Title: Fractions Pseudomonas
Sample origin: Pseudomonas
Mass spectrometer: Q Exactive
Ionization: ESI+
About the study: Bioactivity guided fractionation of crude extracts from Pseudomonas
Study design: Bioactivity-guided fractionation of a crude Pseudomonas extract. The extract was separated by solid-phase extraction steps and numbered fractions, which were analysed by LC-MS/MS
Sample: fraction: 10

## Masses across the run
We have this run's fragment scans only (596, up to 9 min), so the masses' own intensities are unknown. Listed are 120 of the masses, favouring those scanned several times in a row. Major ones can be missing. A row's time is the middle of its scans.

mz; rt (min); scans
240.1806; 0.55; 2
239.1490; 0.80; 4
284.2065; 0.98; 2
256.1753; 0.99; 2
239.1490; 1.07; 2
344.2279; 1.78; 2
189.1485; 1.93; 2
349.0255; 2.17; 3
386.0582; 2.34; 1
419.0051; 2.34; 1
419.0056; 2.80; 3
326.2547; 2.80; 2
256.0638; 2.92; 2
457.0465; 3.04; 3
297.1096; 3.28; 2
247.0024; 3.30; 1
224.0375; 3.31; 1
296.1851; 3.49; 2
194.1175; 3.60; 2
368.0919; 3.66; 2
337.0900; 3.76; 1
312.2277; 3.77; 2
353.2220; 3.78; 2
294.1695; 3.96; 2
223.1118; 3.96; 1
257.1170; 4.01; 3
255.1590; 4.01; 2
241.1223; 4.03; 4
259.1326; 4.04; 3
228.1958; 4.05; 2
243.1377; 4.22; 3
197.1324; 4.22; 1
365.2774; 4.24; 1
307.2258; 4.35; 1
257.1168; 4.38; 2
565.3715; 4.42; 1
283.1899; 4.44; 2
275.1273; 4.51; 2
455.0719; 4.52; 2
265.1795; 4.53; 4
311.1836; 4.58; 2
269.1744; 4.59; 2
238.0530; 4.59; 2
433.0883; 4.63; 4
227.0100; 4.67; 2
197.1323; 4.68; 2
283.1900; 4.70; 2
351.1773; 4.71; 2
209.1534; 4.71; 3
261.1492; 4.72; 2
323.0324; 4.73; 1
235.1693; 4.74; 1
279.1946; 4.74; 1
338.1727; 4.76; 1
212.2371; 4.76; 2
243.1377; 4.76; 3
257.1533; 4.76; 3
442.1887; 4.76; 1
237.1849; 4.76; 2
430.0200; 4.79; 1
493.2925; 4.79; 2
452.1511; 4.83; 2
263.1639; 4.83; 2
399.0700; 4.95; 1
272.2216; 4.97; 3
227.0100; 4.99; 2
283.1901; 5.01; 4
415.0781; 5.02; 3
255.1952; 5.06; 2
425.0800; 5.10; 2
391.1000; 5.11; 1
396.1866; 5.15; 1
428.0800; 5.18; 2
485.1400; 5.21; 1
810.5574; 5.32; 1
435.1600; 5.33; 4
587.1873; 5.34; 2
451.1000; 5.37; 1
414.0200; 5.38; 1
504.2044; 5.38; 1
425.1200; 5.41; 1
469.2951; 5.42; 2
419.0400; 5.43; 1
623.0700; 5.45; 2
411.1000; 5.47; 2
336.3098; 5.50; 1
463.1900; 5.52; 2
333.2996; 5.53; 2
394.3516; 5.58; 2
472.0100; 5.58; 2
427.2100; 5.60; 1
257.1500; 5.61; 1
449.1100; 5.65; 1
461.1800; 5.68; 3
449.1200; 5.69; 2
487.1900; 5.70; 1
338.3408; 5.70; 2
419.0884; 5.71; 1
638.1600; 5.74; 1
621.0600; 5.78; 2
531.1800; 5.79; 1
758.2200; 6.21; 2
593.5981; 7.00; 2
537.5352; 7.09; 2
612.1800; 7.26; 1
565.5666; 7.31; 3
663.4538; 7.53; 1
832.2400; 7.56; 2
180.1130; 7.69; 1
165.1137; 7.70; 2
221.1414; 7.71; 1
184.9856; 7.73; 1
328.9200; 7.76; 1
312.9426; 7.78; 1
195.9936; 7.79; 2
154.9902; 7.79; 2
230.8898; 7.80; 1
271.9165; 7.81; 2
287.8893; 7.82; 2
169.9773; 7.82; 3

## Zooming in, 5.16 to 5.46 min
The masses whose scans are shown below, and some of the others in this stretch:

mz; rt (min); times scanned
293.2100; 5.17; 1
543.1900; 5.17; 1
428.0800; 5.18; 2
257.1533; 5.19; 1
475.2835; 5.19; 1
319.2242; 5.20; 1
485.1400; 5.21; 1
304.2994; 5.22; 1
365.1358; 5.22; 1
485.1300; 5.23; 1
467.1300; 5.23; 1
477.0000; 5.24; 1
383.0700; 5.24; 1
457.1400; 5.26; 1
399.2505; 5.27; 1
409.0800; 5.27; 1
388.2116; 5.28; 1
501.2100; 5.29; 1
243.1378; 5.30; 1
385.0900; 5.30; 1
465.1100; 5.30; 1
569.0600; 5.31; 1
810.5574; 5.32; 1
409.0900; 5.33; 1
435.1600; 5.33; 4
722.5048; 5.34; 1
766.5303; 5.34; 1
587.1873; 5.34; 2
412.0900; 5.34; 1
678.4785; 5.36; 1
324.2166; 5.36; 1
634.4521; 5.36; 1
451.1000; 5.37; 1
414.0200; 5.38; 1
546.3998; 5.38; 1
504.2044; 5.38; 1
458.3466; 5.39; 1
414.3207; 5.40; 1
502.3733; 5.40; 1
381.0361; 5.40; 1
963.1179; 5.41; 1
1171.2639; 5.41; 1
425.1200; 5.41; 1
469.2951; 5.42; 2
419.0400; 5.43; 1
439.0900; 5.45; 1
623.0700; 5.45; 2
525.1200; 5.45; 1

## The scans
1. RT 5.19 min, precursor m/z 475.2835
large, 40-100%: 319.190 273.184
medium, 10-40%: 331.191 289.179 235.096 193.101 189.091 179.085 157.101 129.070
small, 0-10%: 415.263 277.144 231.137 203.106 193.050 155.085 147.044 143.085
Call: Ion formula probably C31H39O4+. This ion alone may not settle the call. (p = 0.77).
Annotated peaks: 415.263 C29H35O2+ (C2H4O2 lost); 331.191 C20H27O4+ (C11H12 lost); 319.190 C19H27O4+ (C12H12 lost); 289.179 C18H25O3+ (C13H14O lost); 277.144 C16H21O4+ (C15H18 lost); 273.184 C18H25O2+; 235.096 C13H15O4+; 231.137 C15H19O2+; 203.106 C13H15O2+; 193.101 C15H13+; 193.050 C10H9O4+; 189.091 C12H13O2+; 179.085 C14H11+; 157.101 C12H13+; 155.085 C12H11+; 147.044 C9H7O2+; 143.085 C11H11+; 129.070 C10H9+

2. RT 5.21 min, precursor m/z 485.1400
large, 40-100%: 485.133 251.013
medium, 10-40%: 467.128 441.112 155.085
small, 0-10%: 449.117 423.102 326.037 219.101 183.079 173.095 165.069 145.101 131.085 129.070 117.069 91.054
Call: Neutral losses: H2O to 467.128. Ranked ion formulas (unconfirmed): C20H25N2O12+, score 0.80. Top candidate: [M+H]+ of C20H24N2O12. Assuming C20H25N2O12+: peaks explained: 467.128 C20H23N2O11+, 449.117 C20H21N2O10+, 441.112 C18H21N2O11+, 423.102 C18H19N2O10+, 219.101 C13H15O3+, 155.085 C12H11+, 145.101 C11H13+, 129.070 C10H9+. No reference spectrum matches.

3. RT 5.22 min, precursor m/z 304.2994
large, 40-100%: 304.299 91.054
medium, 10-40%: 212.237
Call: [M]+ of C21H38N: Benzododecinium, CCCCCCCCCCCC[N+](C)(C)Cc1ccccc1, or an isomer much like it. (p = 0.97). Likely class: Benzene and substituted derivatives.
Annotated peaks: 304.299 precursor; 212.237 C14H30N+ (C7H8 lost); 91.054 C7H7+

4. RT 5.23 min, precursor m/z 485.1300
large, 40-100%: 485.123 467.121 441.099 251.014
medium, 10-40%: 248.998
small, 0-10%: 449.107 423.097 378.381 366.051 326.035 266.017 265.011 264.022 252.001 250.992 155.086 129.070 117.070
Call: Neutral losses: H2O to 467.121. Small ions: 155.086 C12H11+, 129.070 C10H9+, 117.070 C9H9+. No formula scored well. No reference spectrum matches.

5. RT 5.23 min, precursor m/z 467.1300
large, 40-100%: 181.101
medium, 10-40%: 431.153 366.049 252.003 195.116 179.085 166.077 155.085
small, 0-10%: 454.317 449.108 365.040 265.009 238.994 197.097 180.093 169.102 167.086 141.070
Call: Neutral losses: HCl to 431.153. Small ions: 169.102 C13H13+, 155.085 C12H11+, 141.070 C11H9+. No formula scored well. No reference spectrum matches.

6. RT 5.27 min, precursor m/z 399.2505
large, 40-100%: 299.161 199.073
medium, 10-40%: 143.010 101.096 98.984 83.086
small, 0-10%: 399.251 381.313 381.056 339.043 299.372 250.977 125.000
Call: Neutral formula C18H39O7P ([M+H]+); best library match Tri(butoxyethyl)phosphate, SMILES CCCCOCCOP(=O)(OCCOCCCC)OCCOCCCC. (Organic phosphoric acids and derivatives).
Annotated peaks: 399.251 precursor; 299.161 C12H28O6P+ (C6H12O lost); 199.073 C6H16O5P+; 143.010 C2H8O5P+; 125.000 C2H6O4P+; 101.096 C6H13O+; 98.984 H4O4P+; 83.086 C6H11+

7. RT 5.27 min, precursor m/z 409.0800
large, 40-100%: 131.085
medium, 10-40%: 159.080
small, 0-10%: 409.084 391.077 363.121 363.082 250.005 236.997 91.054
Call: Ranked ion formulas (unconfirmed): C17H18N2O8P+, score 0.64. Top candidate: [M+H]+ of C17H17N2O8P. Assuming C17H18N2O8P+: peaks explained: 159.080 C11H11O+, 131.085 C10H11+, 91.054 C7H7+. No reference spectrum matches.

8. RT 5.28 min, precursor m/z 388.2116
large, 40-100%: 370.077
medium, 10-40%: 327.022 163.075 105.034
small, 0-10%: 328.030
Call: Ion formula probably C22H30NO5+. Some main peaks are unassigned, so the spectrum may be mixed.

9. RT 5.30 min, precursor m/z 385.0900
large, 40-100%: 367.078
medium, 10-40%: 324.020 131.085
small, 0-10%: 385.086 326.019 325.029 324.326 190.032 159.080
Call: Neutral losses: H2O to 367.078. Small ions: 131.085 C10H11+. Ranked ion formulas (unconfirmed): C19H14N4NaO4+, score 0.09. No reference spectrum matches.

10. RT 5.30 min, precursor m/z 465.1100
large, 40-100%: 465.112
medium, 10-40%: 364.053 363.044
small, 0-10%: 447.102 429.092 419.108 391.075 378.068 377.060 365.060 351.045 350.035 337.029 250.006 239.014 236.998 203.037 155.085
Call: Ranked ion formulas (unconfirmed): C18H22N2NaO11+, score 0.56. Top candidate: [M+Na]+ of C18H22N2O11. Assuming C18H22N2NaO11+: assigned product ions: 447.102 C18H20N2NaO10+, 351.045 C14H11N2O9+, 155.085 C12H11+. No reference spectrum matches.

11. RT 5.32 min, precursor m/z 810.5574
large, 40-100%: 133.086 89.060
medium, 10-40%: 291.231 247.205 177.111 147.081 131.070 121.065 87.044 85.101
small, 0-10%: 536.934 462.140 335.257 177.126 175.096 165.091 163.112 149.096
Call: Tentatively CCCCCCCCCc1ccc(OCCOCCOCCOCCOCCOCCOCCOCCOCCOCCOCCOCCOCCO)cc1 or a related isomer (C41H76O14, [M+NH4]+). (p = 0.52).
Annotated peaks: 291.231 C19H31O2+; 247.205 C17H27O+; 177.111 C8H17O4+; 175.096 C8H15O4+; 165.091 C10H13O2+; 149.096 C10H13O+; 147.081 C10H11O+; 133.086 C6H13O3+; 131.070 C6H11O3+; 121.065 C8H9O+; 89.060 C4H9O2+; 87.044 C4H7O2+; 85.101 C6H13+
Structure candidates for C41H76O14 [M+NH4]+, most likely first: 0.12 CCCCCCCCCc1ccc(OCCOCCOCCOCCOCCOCCOCCOCCOCCOCCOCCOCCOCCO)cc1; 0.05 CCCCCCC(C)(C)c1ccc(OCCOCCOCCOCCOCCOCCOCCOCCOCCOCCOCCOCCOCCO)cc1; 0.05 CCC(C)CCC(CC)c1ccc(OCCOCCOCCOCCOCCOCCOCCOCCOCCOCCOCCOCCOCCO)cc1; 0.03 CCCCCC(C)(CC)c1ccc(OCCOCCOCCOCCOCCOCCOCCOCCOCCOCCOCCOCCOCCO)cc1; 0.75 not listed

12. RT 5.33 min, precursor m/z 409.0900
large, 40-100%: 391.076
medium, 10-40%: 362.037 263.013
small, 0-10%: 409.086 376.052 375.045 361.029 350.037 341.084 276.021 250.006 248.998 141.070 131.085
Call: Ranked ion formulas (unconfirmed): C20H20Cl2FN2O2+, score 0.49. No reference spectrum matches.

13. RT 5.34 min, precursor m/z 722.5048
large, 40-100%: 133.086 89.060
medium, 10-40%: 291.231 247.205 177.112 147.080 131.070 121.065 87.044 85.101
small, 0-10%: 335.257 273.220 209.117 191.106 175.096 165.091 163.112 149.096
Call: Tentatively CCCCCCCCCc1ccc(OCCOCCOCCOCCOCCOCCOCCOCCOCCOCCOCCO)cc1 or a related isomer (C37H68O12, [M+NH4]+). (p = 0.52). Likely class: Phenol ethers.
Annotated peaks: 335.257 C21H35O3+; 291.231 C19H31O2+; 247.205 C17H27O+; 177.112 C8H17O4+; 175.096 C8H15O4+; 165.091 C10H13O2+; 163.112 C11H15O+; 149.096 C10H13O+; 147.080 C10H11O+; 133.086 C6H13O3+; 131.070 C6H11O3+; 121.065 C8H9O+; 89.060 C4H9O2+; 87.044 C4H7O2+; 85.101 C6H13+
Structure candidates for C37H68O12 [M+NH4]+, most likely first: 0.26 CCCCCCCCCc1ccc(OCCOCCOCCOCCOCCOCCOCCOCCOCCOCCOCCO)cc1; 0.11 CCCCCCC(C)(C)c1ccc(OCCOCCOCCOCCOCCOCCOCCOCCOCCOCCOCCO)cc1; 0.06 CCC(C)CCC(CC)c1ccc(OCCOCCOCCOCCOCCOCCOCCOCCOCCOCCOCCO)cc1; 0.57 not listed

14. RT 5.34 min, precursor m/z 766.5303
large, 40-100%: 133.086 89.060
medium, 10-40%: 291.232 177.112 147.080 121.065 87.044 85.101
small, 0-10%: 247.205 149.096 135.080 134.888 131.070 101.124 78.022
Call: Tentatively CCCCCCCCCc1ccc(OCCOCCOCCOCCOCCOCCOCCOCCOCCOCCOCCOCCO)cc1 or a related isomer (C39H72O13, [M+NH4]+). (p = 0.52).
Annotated peaks: 291.232 C19H31O2+; 247.205 C17H27O+; 177.112 C8H17O4+; 149.096 C10H13O+; 147.080 C10H11O+; 135.080 C9H11O+; 133.086 C6H13O3+; 131.070 C6H11O3+; 121.065 C8H9O+; 89.060 C4H9O2+; 87.044 C4H7O2+; 85.101 C6H13+
Structure candidates for C39H72O13 [M+NH4]+, most likely first: 0.20 CCCCCCCCCc1ccc(OCCOCCOCCOCCOCCOCCOCCOCCOCCOCCOCCOCCO)cc1; 0.04 CCCCCCC(C)(C)c1ccc(OCCOCCOCCOCCOCCOCCOCCOCCOCCOCCOCCOCCO)cc1; 0.76 not listed

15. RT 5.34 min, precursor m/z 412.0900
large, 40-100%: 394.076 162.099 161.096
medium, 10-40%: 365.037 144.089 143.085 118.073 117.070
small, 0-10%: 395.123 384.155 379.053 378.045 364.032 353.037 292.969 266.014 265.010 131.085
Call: Small ions: 143.085 C11H11+, 117.070 C9H9+. No formula scored well. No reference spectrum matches.

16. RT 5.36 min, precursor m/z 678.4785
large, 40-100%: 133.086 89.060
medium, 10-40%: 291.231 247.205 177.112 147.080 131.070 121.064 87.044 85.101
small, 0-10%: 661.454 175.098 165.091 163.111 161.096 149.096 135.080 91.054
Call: Tentatively CCCCCCCCCc1ccc(OCCOCCOCCOCCOCCOCCOCCOCCOCCOCCO)cc1 or a related isomer (C35H64O11, [M+NH4]+). (p = 0.52). Likely class: Phenol ethers.
Annotated peaks: 291.231 C19H31O2+; 247.205 C17H27O+; 177.112 C8H17O4+; 165.091 C10H13O2+; 163.111 C11H15O+; 149.096 C10H13O+; 147.080 C10H11O+; 133.086 C6H13O3+; 131.070 C6H11O3+; 121.064 C8H9O+; 89.060 C4H9O2+; 87.044 C4H7O2+; 85.101 C6H13+
Structure candidates for C35H64O11 [M+NH4]+, most likely first: 0.10 CCCCCCCCCc1ccc(OCCOCCOCCOCCOCCOCCOCCOCCOCCOCCO)cc1; 0.10 CCCCCCC(C)(C)c1ccc(OCCOCCOCCOCCOCCOCCOCCOCCOCCOCCO)cc1; 0.06 CC(C)CC(C)CC(C)c1ccc(OCCOCCOCCOCCOCCOCCOCCOCCOCCOCCO)cc1; 0.74 not listed

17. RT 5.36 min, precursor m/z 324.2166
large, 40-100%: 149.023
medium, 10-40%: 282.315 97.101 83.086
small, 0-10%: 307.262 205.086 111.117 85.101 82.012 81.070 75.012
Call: C18H30NO4+; most likely C18H26O4 as [M+NH4]+. No structure assigned. (p = 0.74). Likely class: Benzene and substituted derivatives.
Annotated peaks: 149.023 C8H5O3+; 111.117 C8H15+; 97.101 C7H13+; 85.101 C6H13+; 83.086 C6H11+; 81.070 C6H9+

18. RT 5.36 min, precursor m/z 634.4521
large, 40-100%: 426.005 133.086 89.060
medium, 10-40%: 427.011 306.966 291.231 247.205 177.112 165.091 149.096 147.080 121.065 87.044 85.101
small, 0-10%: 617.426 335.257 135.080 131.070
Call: [M+NH4]+ of C33H60O10, probably Nonoxynol-9, CCCCCCCCCc1ccc(OCCOCCOCCOCCOCCOCCOCCOCCOCCO)cc1. (p = 0.77).
Annotated peaks: 617.426 C33H61O10+ (NH3 lost); 291.231 C19H31O2+ (piece *CCOCCOc1ccc(CCCCCCCCC)cc1); 247.205 C17H27O+ (piece *CCOc1ccc(CCCCCCCCC)cc1); 177.112 C8H17O4+ (piece *CCOCCOCCOCCO); 165.091 C10H13O2+; 149.096 C10H13O+; 147.080 C10H11O+; 135.080 C9H11O+; 133.086 C6H13O3+ (piece *CCOCCOCCO); 131.070 C6H11O3+; 121.065 C8H9O+; 89.060 C4H9O2+ (piece *CCOCCO); 87.044 C4H7O2+; 85.101 C6H13+ (piece *CCCCCC)
Structure candidates for C33H60O10 [M+NH4]+, most likely first: 0.77 Nonoxynol-9, CCCCCCCCCc1ccc(OCCOCCOCCOCCOCCOCCOCCOCCOCCO)cc1; 0.07 CCC(C)CCC(CC)c1ccc(OCCOCCOCCOCCOCCOCCOCCOCCOCCO)cc1; 0.06 CCCCCCCCCc1ccccc1OCCOCCOCCOCCOCCOCCOCCOCCOCCO; 0.03 CCC(C)CC(C)(CC)c1ccc(OCCOCCOCCOCCOCCOCCOCCOCCOCCO)cc1; 0.07 not listed

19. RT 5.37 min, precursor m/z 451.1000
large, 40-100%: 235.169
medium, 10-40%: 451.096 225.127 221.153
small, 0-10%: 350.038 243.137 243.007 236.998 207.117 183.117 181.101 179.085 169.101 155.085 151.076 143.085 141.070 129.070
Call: Small ions: 155.085 C12H11+, 141.070 C11H9+. Ranked ion formulas (unconfirmed): C20H23N2O6S2+, score 0.22. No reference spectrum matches.

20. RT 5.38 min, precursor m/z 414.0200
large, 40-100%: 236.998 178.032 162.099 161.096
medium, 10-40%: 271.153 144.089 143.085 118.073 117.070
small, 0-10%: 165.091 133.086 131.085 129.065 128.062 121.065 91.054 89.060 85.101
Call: Small ions: 143.085 C11H11+, 117.070 C9H9+, 89.060 C4H9O2+. No formula scored well. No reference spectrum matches.

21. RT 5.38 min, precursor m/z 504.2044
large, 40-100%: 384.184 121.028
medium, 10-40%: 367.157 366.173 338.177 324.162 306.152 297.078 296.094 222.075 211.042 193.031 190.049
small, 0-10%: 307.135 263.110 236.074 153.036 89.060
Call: Ranked ion formulas (unconfirmed): C26H34NO7S+, score 0.63. Assuming C26H34NO7S+: assigned ions: 384.184 C19H30NO5S+, 367.157 C19H27O5S+, 366.173 C19H28NO4S+, 338.177 C18H28NO3S+, 324.162 C17H26NO3S+, 307.135 C17H23O3S+, 306.152 C17H24NO2S+, 297.078 C14H17O5S+, 296.094 C14H18NO4S+, 263.110 C15H19O2S+, 236.074 C12H14NO2S+, 222.075 C11H12NO4+, 211.042 C10H11O3S+, 193.031 C10H9O2S+, 190.049 C10H8NO3+, 153.036 C8H9OS+, 121.028 C7H5O2+. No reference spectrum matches.

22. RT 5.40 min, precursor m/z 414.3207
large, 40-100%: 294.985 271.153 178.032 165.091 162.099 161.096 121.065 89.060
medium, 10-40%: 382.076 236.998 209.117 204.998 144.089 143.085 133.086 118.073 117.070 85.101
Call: Ion formula C23H44NO5+; adduct and structure open. (p = 0.94).
Annotated peaks: 271.153 C14H23O5+ (C9H21N lost); 209.117 C12H17O3+; 165.091 C10H13O2+; 161.096 C11H13O+; 143.085 C11H11+; 121.065 C8H9O+; 117.070 C9H9+; 85.101 C6H13+

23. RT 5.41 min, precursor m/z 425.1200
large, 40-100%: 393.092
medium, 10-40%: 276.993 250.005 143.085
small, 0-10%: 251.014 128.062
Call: Small ions: 143.085 C11H11+. Ranked ion formulas (unconfirmed): C24H19F2O5+, score 0.15. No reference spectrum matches.

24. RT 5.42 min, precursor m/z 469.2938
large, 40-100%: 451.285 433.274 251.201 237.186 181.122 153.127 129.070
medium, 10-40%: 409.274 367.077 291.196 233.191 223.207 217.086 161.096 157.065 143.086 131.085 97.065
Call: Ion formula C29H41O5+; adduct and structure open. (p = 0.94).
Annotated peaks: 451.285 C29H39O4+ (H2O lost); 433.274 C29H37O3+ (2 H2O lost); 409.274 C27H37O3+ (C2H4O2 lost); 291.196 C18H27O3+ (C11H14O2 lost); 251.201 C16H27O2+; 237.186 C15H25O2+; 233.191 C16H25O+; 223.207 C15H27O+; 217.086 C13H13O3+; 181.122 C11H17O2+; 161.096 C11H13O+; 157.065 C11H9O+; 153.127 C10H17O+; 143.086 C11H11+; 131.085 C10H11+; 129.070 C10H9+; 97.065 C6H9O+

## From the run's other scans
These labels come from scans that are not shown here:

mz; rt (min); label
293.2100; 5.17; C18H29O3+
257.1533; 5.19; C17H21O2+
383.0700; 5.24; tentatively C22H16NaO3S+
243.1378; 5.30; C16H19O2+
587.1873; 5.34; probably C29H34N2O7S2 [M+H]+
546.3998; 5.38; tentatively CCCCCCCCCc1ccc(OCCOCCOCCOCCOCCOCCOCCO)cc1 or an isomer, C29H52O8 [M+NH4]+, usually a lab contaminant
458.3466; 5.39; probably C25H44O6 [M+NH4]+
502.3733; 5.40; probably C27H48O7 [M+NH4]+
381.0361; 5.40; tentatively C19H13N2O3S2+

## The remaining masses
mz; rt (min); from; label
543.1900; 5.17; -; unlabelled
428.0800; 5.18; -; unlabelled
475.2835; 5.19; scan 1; tentatively C31H39O4+
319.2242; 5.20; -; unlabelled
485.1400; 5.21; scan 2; unlabelled
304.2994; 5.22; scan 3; Benzododecinium or an isomer, C21H38N [M]+, usually a lab contaminant
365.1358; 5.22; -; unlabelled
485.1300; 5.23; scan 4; unlabelled
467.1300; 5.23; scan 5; unlabelled
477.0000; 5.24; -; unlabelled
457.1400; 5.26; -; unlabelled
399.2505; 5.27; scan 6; putatively Tri(butoxyethyl)phosphate, C18H39O7P [M+H]+, usually a lab contaminant
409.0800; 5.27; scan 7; unlabelled
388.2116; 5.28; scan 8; tentatively C22H30NO5+ (the spectrum may be mixed)
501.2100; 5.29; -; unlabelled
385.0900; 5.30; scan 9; unlabelled
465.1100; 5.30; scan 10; unlabelled
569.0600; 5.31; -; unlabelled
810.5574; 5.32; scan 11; tentatively CCCCCCCCCc1ccc(OCCOCCOCCOCCOCCOCCOCCOCCOCCOCCOCCOCCOCCO)cc1 or an isomer, C41H76O14 [M+NH4]+, usually a lab contaminant
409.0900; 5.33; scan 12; unlabelled
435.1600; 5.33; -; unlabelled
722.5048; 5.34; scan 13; tentatively CCCCCCCCCc1ccc(OCCOCCOCCOCCOCCOCCOCCOCCOCCOCCOCCO)cc1 or an isomer, C37H68O12 [M+NH4]+, usually a lab contaminant
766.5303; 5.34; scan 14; tentatively CCCCCCCCCc1ccc(OCCOCCOCCOCCOCCOCCOCCOCCOCCOCCOCCOCCO)cc1 or an isomer, C39H72O13 [M+NH4]+, usually a lab contaminant
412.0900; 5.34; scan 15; unlabelled
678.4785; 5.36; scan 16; tentatively CCCCCCCCCc1ccc(OCCOCCOCCOCCOCCOCCOCCOCCOCCOCCO)cc1 or an isomer, C35H64O11 [M+NH4]+, usually a lab contaminant
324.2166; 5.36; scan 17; probably C18H26O4 [M+NH4]+
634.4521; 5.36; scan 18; likely Nonoxynol-9, C33H60O10 [M+NH4]+, usually a lab contaminant
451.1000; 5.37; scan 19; unlabelled
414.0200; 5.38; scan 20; unlabelled
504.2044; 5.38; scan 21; unlabelled
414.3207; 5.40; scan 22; C23H44NO5+
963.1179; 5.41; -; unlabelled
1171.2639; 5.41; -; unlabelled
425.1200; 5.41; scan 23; unlabelled
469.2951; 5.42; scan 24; C29H41O5+
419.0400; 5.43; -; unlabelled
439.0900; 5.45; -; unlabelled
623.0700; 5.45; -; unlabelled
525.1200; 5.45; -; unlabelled